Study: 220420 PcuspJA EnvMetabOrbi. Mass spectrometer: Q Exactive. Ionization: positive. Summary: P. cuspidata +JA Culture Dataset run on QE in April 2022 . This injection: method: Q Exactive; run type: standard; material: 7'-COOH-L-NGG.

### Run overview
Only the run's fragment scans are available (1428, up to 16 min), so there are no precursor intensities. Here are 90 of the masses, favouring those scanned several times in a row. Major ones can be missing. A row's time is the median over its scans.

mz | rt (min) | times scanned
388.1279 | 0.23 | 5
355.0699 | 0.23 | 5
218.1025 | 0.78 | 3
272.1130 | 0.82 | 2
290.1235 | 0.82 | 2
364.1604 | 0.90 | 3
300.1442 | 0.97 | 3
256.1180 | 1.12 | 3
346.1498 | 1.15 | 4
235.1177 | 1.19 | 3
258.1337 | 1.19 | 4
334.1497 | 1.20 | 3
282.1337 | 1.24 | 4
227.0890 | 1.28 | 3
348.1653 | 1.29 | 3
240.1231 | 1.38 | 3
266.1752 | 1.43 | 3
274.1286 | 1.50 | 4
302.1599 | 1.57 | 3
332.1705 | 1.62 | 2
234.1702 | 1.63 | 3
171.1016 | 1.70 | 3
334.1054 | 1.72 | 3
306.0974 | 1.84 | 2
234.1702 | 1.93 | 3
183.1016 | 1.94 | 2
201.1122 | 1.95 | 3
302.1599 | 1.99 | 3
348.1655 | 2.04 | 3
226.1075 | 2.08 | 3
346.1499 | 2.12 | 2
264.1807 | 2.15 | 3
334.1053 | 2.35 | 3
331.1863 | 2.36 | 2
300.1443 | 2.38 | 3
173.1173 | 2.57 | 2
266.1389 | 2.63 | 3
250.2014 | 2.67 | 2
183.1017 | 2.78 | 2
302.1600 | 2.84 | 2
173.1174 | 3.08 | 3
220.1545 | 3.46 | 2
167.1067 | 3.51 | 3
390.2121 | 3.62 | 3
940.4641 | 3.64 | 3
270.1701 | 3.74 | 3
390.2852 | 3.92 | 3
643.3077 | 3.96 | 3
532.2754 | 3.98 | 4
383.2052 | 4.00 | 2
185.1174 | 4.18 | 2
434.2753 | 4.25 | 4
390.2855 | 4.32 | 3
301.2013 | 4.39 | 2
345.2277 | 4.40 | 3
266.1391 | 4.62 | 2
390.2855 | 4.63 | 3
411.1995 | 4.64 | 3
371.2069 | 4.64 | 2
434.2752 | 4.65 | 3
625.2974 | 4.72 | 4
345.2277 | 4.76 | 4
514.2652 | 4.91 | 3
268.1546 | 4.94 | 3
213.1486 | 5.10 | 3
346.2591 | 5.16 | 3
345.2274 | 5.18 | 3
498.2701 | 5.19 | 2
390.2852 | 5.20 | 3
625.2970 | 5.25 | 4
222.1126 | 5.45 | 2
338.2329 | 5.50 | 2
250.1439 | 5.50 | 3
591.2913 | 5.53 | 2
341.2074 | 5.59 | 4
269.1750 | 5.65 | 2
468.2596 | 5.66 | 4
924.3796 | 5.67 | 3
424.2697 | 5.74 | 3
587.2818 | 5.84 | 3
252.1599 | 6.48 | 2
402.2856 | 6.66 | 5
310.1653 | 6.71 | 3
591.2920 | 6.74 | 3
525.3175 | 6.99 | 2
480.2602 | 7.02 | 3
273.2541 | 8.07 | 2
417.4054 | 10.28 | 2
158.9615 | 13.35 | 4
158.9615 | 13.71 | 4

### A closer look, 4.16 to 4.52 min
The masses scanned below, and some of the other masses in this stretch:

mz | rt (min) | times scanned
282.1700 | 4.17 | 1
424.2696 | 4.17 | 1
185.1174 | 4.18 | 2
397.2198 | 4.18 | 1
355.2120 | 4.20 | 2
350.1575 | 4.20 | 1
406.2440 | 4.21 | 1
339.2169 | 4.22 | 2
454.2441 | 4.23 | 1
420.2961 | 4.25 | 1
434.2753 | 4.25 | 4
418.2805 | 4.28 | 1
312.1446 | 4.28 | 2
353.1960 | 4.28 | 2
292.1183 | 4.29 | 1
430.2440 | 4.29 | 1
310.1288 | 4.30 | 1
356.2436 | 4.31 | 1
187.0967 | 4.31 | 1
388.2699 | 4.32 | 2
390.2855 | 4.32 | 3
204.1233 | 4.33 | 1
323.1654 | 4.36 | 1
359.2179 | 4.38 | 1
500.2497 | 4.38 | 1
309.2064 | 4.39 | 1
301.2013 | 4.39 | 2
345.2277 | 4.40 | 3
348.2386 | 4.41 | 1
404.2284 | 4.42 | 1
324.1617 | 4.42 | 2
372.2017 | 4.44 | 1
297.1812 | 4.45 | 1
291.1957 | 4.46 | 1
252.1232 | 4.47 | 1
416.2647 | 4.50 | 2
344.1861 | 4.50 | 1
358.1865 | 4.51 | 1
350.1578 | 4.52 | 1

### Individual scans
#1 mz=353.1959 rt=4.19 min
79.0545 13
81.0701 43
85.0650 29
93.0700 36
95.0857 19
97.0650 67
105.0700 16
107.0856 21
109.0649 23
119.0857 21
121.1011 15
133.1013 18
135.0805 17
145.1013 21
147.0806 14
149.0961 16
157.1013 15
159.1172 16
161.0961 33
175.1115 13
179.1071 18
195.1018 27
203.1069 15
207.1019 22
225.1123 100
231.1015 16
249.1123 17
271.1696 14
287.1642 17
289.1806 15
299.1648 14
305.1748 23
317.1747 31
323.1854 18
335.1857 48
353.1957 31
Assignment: The ion is C19H29O6+.
Assigned peaks:
  m/z 79.0545 C6H7+
  m/z 81.0701 C6H9+
  m/z 85.0650 C5H9O+
  m/z 93.0700 C7H9+
  m/z 95.0857 C7H11+
  m/z 97.0650 C6H9O+
  m/z 105.0700 C8H9+
  m/z 107.0856 C8H11+
  m/z 109.0649 C7H9O+
  m/z 119.0857 C9H11+
  m/z 133.1013 C10H13+
  m/z 135.0805 C9H11O+
  m/z 145.1013 C11H13+
  m/z 147.0806 C10H11O+
  m/z 149.0961 C10H13O+
  m/z 157.1013 C12H13+
  m/z 159.1172 C12H15+
  m/z 161.0961 C11H13O+
  m/z 175.1115 C12H15O+
  m/z 179.1071 C11H15O2+
  m/z 195.1018 C11H15O3+
  m/z 203.1069 C13H15O2+
  m/z 207.1019 C12H15O3+
  m/z 225.1123 C12H17O4+
  m/z 249.1123 C14H17O4+
  m/z 271.1696 C18H23O2+
  m/z 287.1642 C18H23O3+
  m/z 289.1806 C18H25O3+ (CH2O2 + H2O lost)
  m/z 299.1648 C19H23O3+ (3 H2O lost)
  m/z 305.1748 C18H25O4+ (CH4O2 lost)
  m/z 317.1747 C19H25O4+ (2 H2O lost)
  m/z 323.1854 C18H27O5+ (CH2O lost)
  m/z 335.1857 C19H27O5+ (H2O lost)
  m/z 353.1957 C19H29O6+ precursor

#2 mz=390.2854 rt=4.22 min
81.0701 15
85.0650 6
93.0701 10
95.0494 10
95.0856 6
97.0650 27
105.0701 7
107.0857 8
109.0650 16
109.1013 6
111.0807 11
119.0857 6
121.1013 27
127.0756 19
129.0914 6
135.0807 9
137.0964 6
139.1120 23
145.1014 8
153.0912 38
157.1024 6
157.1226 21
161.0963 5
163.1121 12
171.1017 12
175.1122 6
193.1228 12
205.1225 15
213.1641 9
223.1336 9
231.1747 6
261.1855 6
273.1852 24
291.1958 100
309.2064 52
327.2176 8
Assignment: Likely formula C20H36O6 ([M+NH4]+, ion C20H40NO6+).
Assigned peaks:
  m/z 81.0701 C6H9+
  m/z 85.0650 C5H9O+
  m/z 93.0701 C7H9+
  m/z 95.0494 C6H7O+
  m/z 95.0856 C7H11+
  m/z 97.0650 C6H9O+
  m/z 105.0701 C8H9+
  m/z 107.0857 C8H11+
  m/z 109.0650 C7H9O+
  m/z 109.1013 C8H13+
  m/z 111.0807 C7H11O+
  m/z 119.0857 C9H11+
  m/z 127.0756 C7H11O2+
  m/z 129.0914 C7H13O2+
  m/z 135.0807 C9H11O+
  m/z 139.1120 C9H15O+
  m/z 145.1014 C11H13+
  m/z 153.0912 C9H13O2+
  m/z 157.1024 C12H13+
  m/z 157.1226 C9H17O2+
  m/z 161.0963 C11H13O+
  m/z 163.1121 C11H15O+
  m/z 171.1017 C9H15O3+
  m/z 175.1122 C12H15O+
  m/z 193.1228 C12H17O2+
  m/z 205.1225 C13H17O2+
  m/z 213.1641 C16H21+
  m/z 261.1855 C17H25O2+
  m/z 273.1852 C18H25O2+
  m/z 291.1958 C18H27O3+
  m/z 309.2064 C18H29O4+
  m/z 327.2176 C18H31O5+

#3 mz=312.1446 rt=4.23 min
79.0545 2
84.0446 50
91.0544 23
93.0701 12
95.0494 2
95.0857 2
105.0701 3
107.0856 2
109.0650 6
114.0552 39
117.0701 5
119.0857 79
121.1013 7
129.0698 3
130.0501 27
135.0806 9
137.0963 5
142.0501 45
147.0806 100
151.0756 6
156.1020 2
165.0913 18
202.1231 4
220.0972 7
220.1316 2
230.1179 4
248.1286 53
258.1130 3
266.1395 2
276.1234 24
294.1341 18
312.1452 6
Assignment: Likely formula C15H21NO6 ([M+H]+, ion C15H22NO6+).
Assigned peaks:
  m/z 84.0446 C4H6NO+
  m/z 91.0544 C7H7+
  m/z 93.0701 C7H9+
  m/z 109.0650 C7H9O+
  m/z 114.0552 C5H8NO2+
  m/z 117.0701 C9H9+
  m/z 119.0857 C9H11+
  m/z 130.0501 C5H8NO3+
  m/z 135.0806 C9H11O+
  m/z 142.0501 C6H8NO3+
  m/z 147.0806 C10H11O+
  m/z 151.0756 C9H11O2+
  m/z 165.0913 C10H13O2+
  m/z 202.1231 C13H16NO+
  m/z 220.0972 C12H14NO3+ (C3H8O3 lost)
  m/z 248.1286 C14H18NO3+ (CH2O2 + H2O lost)
  m/z 276.1234 C15H18NO4+ (2 H2O lost)
  m/z 294.1341 C15H20NO5+ (H2O lost)
  m/z 312.1452 C15H22NO6+ precursor

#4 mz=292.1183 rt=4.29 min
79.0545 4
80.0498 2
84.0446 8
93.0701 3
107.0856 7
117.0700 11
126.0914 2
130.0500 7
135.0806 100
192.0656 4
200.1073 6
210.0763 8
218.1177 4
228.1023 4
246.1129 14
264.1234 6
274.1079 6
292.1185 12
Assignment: The ion is C15H18NO5+. Class: Carboxylic acids and derivatives. May be an in-source fragment.
Assigned peaks:
  m/z 84.0446 C4H6NO+
  m/z 107.0856 C8H11+
  m/z 117.0700 C9H9+
  m/z 130.0500 C5H8NO3+
  m/z 135.0806 C9H11O+
  m/z 200.1073 C13H14NO+ (C2H4O4 lost)
  m/z 210.0763 C10H12NO4+ (C5H6O lost)
  m/z 228.1023 C14H14NO2+ (CH2O2 + H2O lost)
  m/z 246.1129 C14H16NO3+ (CH2O2 lost)
  m/z 264.1234 C14H18NO4+ (CO lost)
  m/z 274.1079 C15H16NO4+ (H2O lost)
  m/z 292.1185 C15H18NO5+ precursor

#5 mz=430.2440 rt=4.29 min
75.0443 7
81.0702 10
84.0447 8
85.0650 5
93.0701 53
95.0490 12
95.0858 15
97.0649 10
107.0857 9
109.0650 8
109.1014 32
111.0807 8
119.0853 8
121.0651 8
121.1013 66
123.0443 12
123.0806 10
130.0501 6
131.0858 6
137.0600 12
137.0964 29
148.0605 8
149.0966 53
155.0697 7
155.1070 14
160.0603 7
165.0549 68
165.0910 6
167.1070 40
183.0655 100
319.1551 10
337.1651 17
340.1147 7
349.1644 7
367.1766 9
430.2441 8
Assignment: Tentative composition C21H36NO8+.
Assigned peaks:
  m/z 75.0443 C3H7O2+
  m/z 81.0702 C6H9+
  m/z 84.0447 C4H6NO+
  m/z 85.0650 C5H9O+
  m/z 93.0701 C7H9+
  m/z 95.0490 C6H7O+
  m/z 95.0858 C7H11+
  m/z 97.0649 C6H9O+
  m/z 107.0857 C8H11+
  m/z 109.0650 C7H9O+
  m/z 109.1014 C8H13+
  m/z 111.0807 C7H11O+
  m/z 119.0853 C9H11+
  m/z 121.0651 C8H9O+
  m/z 123.0443 C7H7O2+
  m/z 123.0806 C8H11O+
  m/z 130.0501 C5H8NO3+
  m/z 131.0858 C10H11+
  m/z 137.0600 C8H9O2+
  m/z 148.0605 C5H10NO4+
  m/z 149.0966 C10H13O+
  m/z 155.0697 C8H11O3+
  m/z 155.1070 C9H15O2+
  m/z 160.0603 C6H10NO4+
  m/z 165.0549 C9H9O3+
  m/z 165.0910 C10H13O2+
  m/z 167.1070 C10H15O2+
  m/z 183.0655 C9H11O4+
  m/z 319.1551 C18H23O5+
  m/z 337.1651 C18H25O6+
  m/z 349.1644 C19H25O6+
  m/z 367.1766 C19H27O7+
  m/z 430.2441 C21H36NO8+ precursor

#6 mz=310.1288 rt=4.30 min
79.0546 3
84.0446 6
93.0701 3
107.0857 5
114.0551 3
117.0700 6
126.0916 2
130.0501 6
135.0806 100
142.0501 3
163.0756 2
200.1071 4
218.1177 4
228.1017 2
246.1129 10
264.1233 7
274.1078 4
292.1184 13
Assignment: The ion is C15H20NO6+. Class: Carboxylic acids and derivatives. May be an in-source fragment.
Assigned peaks:
  m/z 84.0446 C4H6NO+
  m/z 107.0857 C8H11+
  m/z 117.0700 C9H9+
  m/z 130.0501 C5H8NO3+
  m/z 135.0806 C9H11O+
  m/z 200.1071 C13H14NO+
  m/z 246.1129 C14H16NO3+ (CH2O2 + H2O lost)
  m/z 264.1233 C14H18NO4+ (CH2O2 lost)
  m/z 292.1184 C15H18NO5+ (H2O lost)

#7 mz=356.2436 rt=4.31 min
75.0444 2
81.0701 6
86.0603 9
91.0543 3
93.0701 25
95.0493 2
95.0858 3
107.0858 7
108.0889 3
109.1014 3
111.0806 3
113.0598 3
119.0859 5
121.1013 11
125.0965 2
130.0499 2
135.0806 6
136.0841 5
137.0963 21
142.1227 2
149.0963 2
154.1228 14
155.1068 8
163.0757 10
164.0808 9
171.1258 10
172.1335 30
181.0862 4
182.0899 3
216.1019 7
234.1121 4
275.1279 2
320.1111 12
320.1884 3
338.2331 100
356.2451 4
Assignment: The ion is C19H34NO5+.
Assigned peaks:
  m/z 81.0701 C6H9+
  m/z 86.0603 C4H8NO+
  m/z 93.0701 C7H9+
  m/z 107.0858 C8H11+
  m/z 119.0859 C9H11+
  m/z 135.0806 C9H11O+
  m/z 154.1228 C9H16NO+
  m/z 155.1068 C9H15O2+
  m/z 163.0757 C10H11O2+
  m/z 172.1335 C9H18NO2+
  m/z 338.2331 C19H32NO4+ (H2O lost)
  m/z 356.2451 C19H34NO5+ precursor

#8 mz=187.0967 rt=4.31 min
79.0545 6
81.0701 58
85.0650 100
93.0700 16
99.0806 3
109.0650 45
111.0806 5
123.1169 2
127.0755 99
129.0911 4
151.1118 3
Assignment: Likely formula C9H14O4 ([M+H]+, ion C9H15O4+).
Assigned peaks:
  m/z 79.0545 C6H7+
  m/z 81.0701 C6H9+
  m/z 85.0650 C5H9O+
  m/z 93.0700 C7H9+ (C2H6O4 lost)
  m/z 109.0650 C7H9O+ (C2H6O3 lost)
  m/z 111.0806 C7H11O+ (C2H4O3 lost)
  m/z 127.0755 C7H11O2+ (C2H4O2 lost)
  m/z 129.0911 C7H13O2+ (C2H2O2 lost)

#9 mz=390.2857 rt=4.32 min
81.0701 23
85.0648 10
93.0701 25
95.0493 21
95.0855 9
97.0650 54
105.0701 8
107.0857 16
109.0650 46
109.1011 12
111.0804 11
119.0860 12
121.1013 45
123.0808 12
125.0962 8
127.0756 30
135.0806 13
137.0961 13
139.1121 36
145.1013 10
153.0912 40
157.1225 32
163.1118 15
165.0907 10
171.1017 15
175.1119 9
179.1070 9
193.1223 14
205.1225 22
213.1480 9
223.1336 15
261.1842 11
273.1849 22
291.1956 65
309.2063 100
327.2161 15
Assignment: Likely formula C20H36O6 ([M+NH4]+, ion C20H40NO6+).
Assigned peaks:
  m/z 81.0701 C6H9+
  m/z 85.0648 C5H9O+
  m/z 93.0701 C7H9+
  m/z 95.0493 C6H7O+
  m/z 95.0855 C7H11+
  m/z 97.0650 C6H9O+
  m/z 105.0701 C8H9+
  m/z 107.0857 C8H11+
  m/z 109.0650 C7H9O+
  m/z 109.1011 C8H13+
  m/z 111.0804 C7H11O+
  m/z 119.0860 C9H11+
  m/z 123.0808 C8H11O+
  m/z 125.0962 C8H13O+
  m/z 127.0756 C7H11O2+
  m/z 135.0806 C9H11O+
  m/z 139.1121 C9H15O+
  m/z 145.1013 C11H13+
  m/z 153.0912 C9H13O2+
  m/z 157.1225 C9H17O2+
  m/z 163.1118 C11H15O+
  m/z 165.0907 C10H13O2+
  m/z 171.1017 C9H15O3+
  m/z 175.1119 C12H15O+
  m/z 179.1070 C11H15O2+
  m/z 193.1223 C12H17O2+
  m/z 205.1225 C13H17O2+
  m/z 213.1480 C12H21O3+
  m/z 273.1849 C18H25O2+
  m/z 291.1956 C18H27O3+
  m/z 309.2063 C18H29O4+
  m/z 327.2161 C18H31O5+

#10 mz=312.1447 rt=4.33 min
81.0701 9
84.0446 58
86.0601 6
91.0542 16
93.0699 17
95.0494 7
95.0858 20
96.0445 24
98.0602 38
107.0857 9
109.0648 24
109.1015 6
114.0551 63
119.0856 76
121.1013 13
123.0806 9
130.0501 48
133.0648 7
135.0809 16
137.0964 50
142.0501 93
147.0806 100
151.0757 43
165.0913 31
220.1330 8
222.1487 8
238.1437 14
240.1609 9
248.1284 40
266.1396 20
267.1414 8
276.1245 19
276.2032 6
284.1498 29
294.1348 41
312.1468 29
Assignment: Likely formula C15H21NO6 ([M+H]+, ion C15H22NO6+).
Assigned peaks:
  m/z 81.0701 C6H9+
  m/z 84.0446 C4H6NO+
  m/z 86.0601 C4H8NO+
  m/z 91.0542 C7H7+
  m/z 93.0699 C7H9+
  m/z 95.0494 C6H7O+
  m/z 95.0858 C7H11+
  m/z 96.0445 C5H6NO+
  m/z 98.0602 C5H8NO+
  m/z 107.0857 C8H11+
  m/z 109.0648 C7H9O+
  m/z 109.1015 C8H13+
  m/z 114.0551 C5H8NO2+
  m/z 119.0856 C9H11+
  m/z 123.0806 C8H11O+
  m/z 130.0501 C5H8NO3+
  m/z 133.0648 C9H9O+
  m/z 135.0809 C9H11O+
  m/z 142.0501 C6H8NO3+
  m/z 147.0806 C10H11O+
  m/z 151.0757 C9H11O2+
  m/z 165.0913 C10H13O2+
  m/z 220.1330 C13H18NO2+ (C2H4O4 lost)
  m/z 222.1487 C13H20NO2+ (C2H2O4 lost)
  m/z 238.1437 C13H20NO3+ (C2H2O3 lost)
  m/z 248.1284 C14H18NO3+ (CH2O2 + H2O lost)
  m/z 266.1396 C14H20NO4+ (CH2O2 lost)
  m/z 284.1498 C14H22NO5+ (CO lost)
  m/z 294.1348 C15H20NO5+ (H2O lost)
  m/z 312.1468 C15H22NO6+ precursor

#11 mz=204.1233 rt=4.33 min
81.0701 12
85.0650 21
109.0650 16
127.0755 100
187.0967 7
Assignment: Elutes with scan 8, and the two masses fit one molecule, C9H14O4, as [M+H]+ there and [M+NH4]+ here. The ion is then C9H18NO4+.
Assigned peaks:
  m/z 81.0701 C6H9+
  m/z 85.0650 C5H9O+
  m/z 109.0650 C7H9O+
  m/z 127.0755 C7H11O2+ (C2H7NO2 lost)
  m/z 187.0967 C9H15O4+ (NH3 lost)

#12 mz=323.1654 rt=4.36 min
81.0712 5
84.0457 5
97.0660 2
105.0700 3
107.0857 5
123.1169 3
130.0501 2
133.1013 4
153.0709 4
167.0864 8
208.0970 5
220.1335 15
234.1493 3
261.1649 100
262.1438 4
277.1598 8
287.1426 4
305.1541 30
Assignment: Neutral losses: H2O to 305.1541. Small ions: 107.0857 C8H11+.

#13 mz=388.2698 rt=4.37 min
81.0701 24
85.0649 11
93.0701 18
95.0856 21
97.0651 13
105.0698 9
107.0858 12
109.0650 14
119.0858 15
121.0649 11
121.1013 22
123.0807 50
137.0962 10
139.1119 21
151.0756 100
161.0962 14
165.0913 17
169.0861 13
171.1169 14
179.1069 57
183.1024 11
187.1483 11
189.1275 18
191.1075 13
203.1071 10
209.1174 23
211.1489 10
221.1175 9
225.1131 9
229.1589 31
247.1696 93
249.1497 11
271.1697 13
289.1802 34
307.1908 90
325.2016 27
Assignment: Tentative composition C20H38NO6+.
Assigned peaks:
  m/z 81.0701 C6H9+
  m/z 85.0649 C5H9O+
  m/z 93.0701 C7H9+
  m/z 95.0856 C7H11+
  m/z 97.0651 C6H9O+
  m/z 105.0698 C8H9+
  m/z 107.0858 C8H11+
  m/z 109.0650 C7H9O+
  m/z 119.0858 C9H11+
  m/z 121.0649 C8H9O+
  m/z 123.0807 C8H11O+
  m/z 139.1119 C9H15O+
  m/z 151.0756 C9H11O2+
  m/z 161.0962 C11H13O+
  m/z 165.0913 C10H13O2+
  m/z 169.0861 C9H13O3+
  m/z 171.1169 C13H15+
  m/z 179.1069 C11H15O2+
  m/z 183.1024 C10H15O3+
  m/z 187.1483 C14H19+
  m/z 189.1275 C13H17O+
  m/z 191.1075 C12H15O2+
  m/z 203.1071 C13H15O2+
  m/z 209.1174 C12H17O3+
  m/z 211.1489 C16H19+
  m/z 271.1697 C18H23O2+
  m/z 289.1802 C18H25O3+
  m/z 307.1908 C18H27O4+
  m/z 325.2016 C18H29O5+

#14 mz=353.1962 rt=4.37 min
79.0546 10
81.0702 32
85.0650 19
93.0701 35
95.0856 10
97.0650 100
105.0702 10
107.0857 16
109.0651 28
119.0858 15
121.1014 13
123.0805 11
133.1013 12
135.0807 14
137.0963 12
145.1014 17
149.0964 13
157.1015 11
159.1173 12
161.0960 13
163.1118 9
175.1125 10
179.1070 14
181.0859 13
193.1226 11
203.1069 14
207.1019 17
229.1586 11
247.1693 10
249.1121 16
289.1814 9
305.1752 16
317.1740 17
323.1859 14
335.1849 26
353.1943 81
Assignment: Tentative composition C19H29O6+.
Assigned peaks:
  m/z 79.0546 C6H7+
  m/z 81.0702 C6H9+
  m/z 85.0650 C5H9O+
  m/z 93.0701 C7H9+
  m/z 95.0856 C7H11+
  m/z 97.0650 C6H9O+
  m/z 105.0702 C8H9+
  m/z 107.0857 C8H11+
  m/z 109.0651 C7H9O+
  m/z 119.0858 C9H11+
  m/z 123.0805 C8H11O+
  m/z 133.1013 C10H13+
  m/z 135.0807 C9H11O+
  m/z 145.1014 C11H13+
  m/z 149.0964 C10H13O+
  m/z 157.1015 C12H13+
  m/z 159.1173 C12H15+
  m/z 161.0960 C11H13O+
  m/z 163.1118 C11H15O+
  m/z 175.1125 C12H15O+
  m/z 179.1070 C11H15O2+
  m/z 181.0859 C10H13O3+
  m/z 193.1226 C12H17O2+
  m/z 203.1069 C13H15O2+
  m/z 207.1019 C12H15O3+
  m/z 229.1586 C16H21O+
  m/z 247.1693 C16H23O2+
  m/z 249.1121 C14H17O4+
  m/z 305.1752 C18H25O4+ (CH4O2 lost)
  m/z 323.1859 C18H27O5+ (CH2O lost)
  m/z 335.1849 C19H27O5+ (H2O lost)
  m/z 353.1943 C19H29O6+ precursor

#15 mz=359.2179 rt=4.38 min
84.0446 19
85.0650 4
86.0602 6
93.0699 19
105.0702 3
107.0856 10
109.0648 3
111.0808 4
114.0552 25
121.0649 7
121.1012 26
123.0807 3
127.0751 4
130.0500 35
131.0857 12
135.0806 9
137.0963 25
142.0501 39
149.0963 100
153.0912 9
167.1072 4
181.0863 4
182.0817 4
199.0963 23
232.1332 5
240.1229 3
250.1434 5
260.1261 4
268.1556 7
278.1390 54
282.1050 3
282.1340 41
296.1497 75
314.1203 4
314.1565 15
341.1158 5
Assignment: Likely formula C17H30N2O6 ([M+H]+, ion C17H31N2O6+). Class: Carboxylic acids and derivatives.
Assigned peaks:
  m/z 84.0446 C4H6NO+
  m/z 86.0602 C4H8NO+
  m/z 93.0699 C7H9+
  m/z 107.0856 C8H11+
  m/z 114.0552 C5H8NO2+
  m/z 121.0649 C8H9O+
  m/z 127.0751 C7H11O2+
  m/z 130.0500 C5H8NO3+
  m/z 131.0857 C10H11+
  m/z 135.0806 C9H11O+
  m/z 142.0501 C6H8NO3+
  m/z 149.0963 C10H13O+
  m/z 153.0912 C9H13O2+
  m/z 167.1072 C10H15O2+
  m/z 182.0817 C9H12NO3+
  m/z 199.0963 C10H15O4+
  m/z 232.1332 C14H18NO2+
  m/z 250.1434 C14H20NO3+
  m/z 268.1556 C14H22NO4+ (C3H9NO2 lost)
  m/z 278.1390 C15H20NO4+
  m/z 282.1340 C14H20NO5+
  m/z 296.1497 C15H22NO5+

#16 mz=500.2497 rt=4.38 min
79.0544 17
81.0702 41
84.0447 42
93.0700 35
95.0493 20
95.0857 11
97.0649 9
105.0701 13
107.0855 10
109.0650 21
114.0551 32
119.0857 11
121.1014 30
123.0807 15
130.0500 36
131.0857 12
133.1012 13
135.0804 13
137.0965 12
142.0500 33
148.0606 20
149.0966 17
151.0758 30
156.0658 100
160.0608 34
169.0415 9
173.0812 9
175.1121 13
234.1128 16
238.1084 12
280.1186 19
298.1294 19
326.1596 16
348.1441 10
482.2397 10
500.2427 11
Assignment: Tentative composition C24H38NO10+.
Assigned peaks:
  m/z 79.0544 C6H7+
  m/z 81.0702 C6H9+
  m/z 93.0700 C7H9+
  m/z 95.0493 C6H7O+
  m/z 95.0857 C7H11+
  m/z 97.0649 C6H9O+
  m/z 105.0701 C8H9+
  m/z 107.0855 C8H11+
  m/z 109.0650 C7H9O+
  m/z 119.0857 C9H11+
  m/z 123.0807 C8H11O+
  m/z 131.0857 C10H11+
  m/z 133.1012 C10H13+
  m/z 135.0804 C9H11O+
  m/z 149.0966 C10H13O+
  m/z 151.0758 C9H11O2+
  m/z 156.0658 C7H10NO3+
  m/z 160.0608 C6H10NO4+
  m/z 173.0812 C8H13O4+
  m/z 175.1121 C12H15O+
  m/z 234.1128 C13H16NO3+
  m/z 238.1084 C12H16NO4+
  m/z 280.1186 C14H18NO5+
  m/z 298.1294 C14H20NO6+
  m/z 326.1596 C16H24NO6+
  m/z 482.2397 C24H36NO9+ (H2O lost)

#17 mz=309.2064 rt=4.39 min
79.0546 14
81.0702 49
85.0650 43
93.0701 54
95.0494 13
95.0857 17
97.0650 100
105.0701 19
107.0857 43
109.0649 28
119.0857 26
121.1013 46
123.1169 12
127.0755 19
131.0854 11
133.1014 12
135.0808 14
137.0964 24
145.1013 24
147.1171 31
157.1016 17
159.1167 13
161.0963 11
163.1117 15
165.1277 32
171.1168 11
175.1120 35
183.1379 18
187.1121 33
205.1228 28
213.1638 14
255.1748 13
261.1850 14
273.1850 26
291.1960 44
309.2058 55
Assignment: The ion is C18H29O4+.
Assigned peaks:
  m/z 79.0546 C6H7+
  m/z 81.0702 C6H9+
  m/z 85.0650 C5H9O+
  m/z 93.0701 C7H9+
  m/z 95.0494 C6H7O+
  m/z 95.0857 C7H11+
  m/z 97.0650 C6H9O+
  m/z 105.0701 C8H9+
  m/z 107.0857 C8H11+
  m/z 109.0649 C7H9O+
  m/z 119.0857 C9H11+
  m/z 123.1169 C9H15+
  m/z 127.0755 C7H11O2+
  m/z 131.0854 C10H11+
  m/z 133.1014 C10H13+
  m/z 135.0808 C9H11O+
  m/z 145.1013 C11H13+
  m/z 147.1171 C11H15+
  m/z 157.1016 C12H13+
  m/z 159.1167 C12H15+
  m/z 161.0963 C11H13O+
  m/z 163.1117 C11H15O+
  m/z 165.1277 C11H17O+
  m/z 175.1120 C12H15O+
  m/z 183.1379 C11H19O2+
  m/z 205.1228 C13H17O2+
  m/z 213.1638 C16H21+
  m/z 255.1748 C18H23O+ (3 H2O lost)
  m/z 261.1850 C17H25O2+ (CH4O2 lost)
  m/z 273.1850 C18H25O2+ (2 H2O lost)
  m/z 291.1960 C18H27O3+ (H2O lost)
  m/z 309.2058 C18H29O4+ precursor

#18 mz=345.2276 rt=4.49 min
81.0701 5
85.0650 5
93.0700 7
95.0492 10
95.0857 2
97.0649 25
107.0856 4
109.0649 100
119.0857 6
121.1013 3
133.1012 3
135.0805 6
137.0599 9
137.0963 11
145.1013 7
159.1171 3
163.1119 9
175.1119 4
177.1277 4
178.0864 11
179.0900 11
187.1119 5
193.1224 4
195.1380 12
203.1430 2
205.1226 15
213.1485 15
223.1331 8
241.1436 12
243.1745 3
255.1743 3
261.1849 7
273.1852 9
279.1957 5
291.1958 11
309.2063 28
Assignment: Likely formula C18H32O6 ([M+H]+, ion C18H33O6+).
Assigned peaks:
  m/z 81.0701 C6H9+
  m/z 85.0650 C5H9O+
  m/z 93.0700 C7H9+
  m/z 95.0492 C6H7O+
  m/z 97.0649 C6H9O+
  m/z 109.0649 C7H9O+
  m/z 119.0857 C9H11+
  m/z 135.0805 C9H11O+
  m/z 137.0599 C8H9O2+
  m/z 145.1013 C11H13+
  m/z 163.1119 C11H15O+
  m/z 175.1119 C12H15O+
  m/z 177.1277 C12H17O+
  m/z 187.1119 C13H15O+
  m/z 195.1380 C12H19O2+
  m/z 213.1485 C12H21O3+
  m/z 241.1436 C13H21O4+
  m/z 261.1849 C17H25O2+
  m/z 273.1852 C18H25O2+
  m/z 279.1957 C17H27O3+
  m/z 291.1958 C18H27O3+ (3 H2O lost)
  m/z 309.2063 C18H29O4+ (2 H2O lost)

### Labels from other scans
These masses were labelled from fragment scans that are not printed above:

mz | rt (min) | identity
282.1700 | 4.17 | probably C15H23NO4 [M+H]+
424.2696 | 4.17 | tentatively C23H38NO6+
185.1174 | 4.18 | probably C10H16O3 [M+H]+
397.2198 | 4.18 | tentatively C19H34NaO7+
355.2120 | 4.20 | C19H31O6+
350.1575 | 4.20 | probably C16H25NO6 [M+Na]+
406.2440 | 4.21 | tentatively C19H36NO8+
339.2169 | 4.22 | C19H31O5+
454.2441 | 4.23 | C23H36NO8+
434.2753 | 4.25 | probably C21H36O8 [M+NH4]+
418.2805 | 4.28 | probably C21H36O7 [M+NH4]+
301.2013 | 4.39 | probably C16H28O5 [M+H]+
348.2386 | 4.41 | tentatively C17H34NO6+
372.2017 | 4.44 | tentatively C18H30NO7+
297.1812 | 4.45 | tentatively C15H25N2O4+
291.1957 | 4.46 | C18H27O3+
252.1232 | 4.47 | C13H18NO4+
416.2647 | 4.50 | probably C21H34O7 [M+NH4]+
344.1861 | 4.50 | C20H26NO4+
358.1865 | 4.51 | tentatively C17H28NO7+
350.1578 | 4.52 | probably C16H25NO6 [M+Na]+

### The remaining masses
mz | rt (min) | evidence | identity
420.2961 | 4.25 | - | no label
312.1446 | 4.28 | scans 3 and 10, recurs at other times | probably C15H21NO6 [M+H]+ (perhaps background, or a peak's tail)
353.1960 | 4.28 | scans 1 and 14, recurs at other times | C19H29O6+ (perhaps background, or a peak's tail)
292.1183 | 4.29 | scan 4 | C15H18NO5+
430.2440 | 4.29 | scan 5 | tentatively C21H36NO8+
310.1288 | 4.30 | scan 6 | C15H20NO6+
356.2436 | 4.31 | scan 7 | C19H34NO5+
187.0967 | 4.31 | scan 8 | probably C9H14O4 [M+H]+
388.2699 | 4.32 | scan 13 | tentatively C20H38NO6+
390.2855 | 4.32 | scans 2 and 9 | probably C20H36O6 [M+NH4]+
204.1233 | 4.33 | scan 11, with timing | probably [M+NH4]+ of the molecule that gives 187.0967 (C9H14O4)
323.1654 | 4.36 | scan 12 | no label
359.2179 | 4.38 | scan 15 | probably C17H30N2O6 [M+H]+
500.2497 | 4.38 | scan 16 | tentatively C24H38NO10+
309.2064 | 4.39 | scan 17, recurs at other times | C18H29O4+ (perhaps background, or a peak's tail)
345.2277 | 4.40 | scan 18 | probably C18H32O6 [M+H]+
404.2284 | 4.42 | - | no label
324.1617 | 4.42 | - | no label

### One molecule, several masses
- At 4.31 min, 2 masses probably come from one molecule, C9H14O4: 187.0967 [M+H]+ and 204.1233 [M+NH4]+.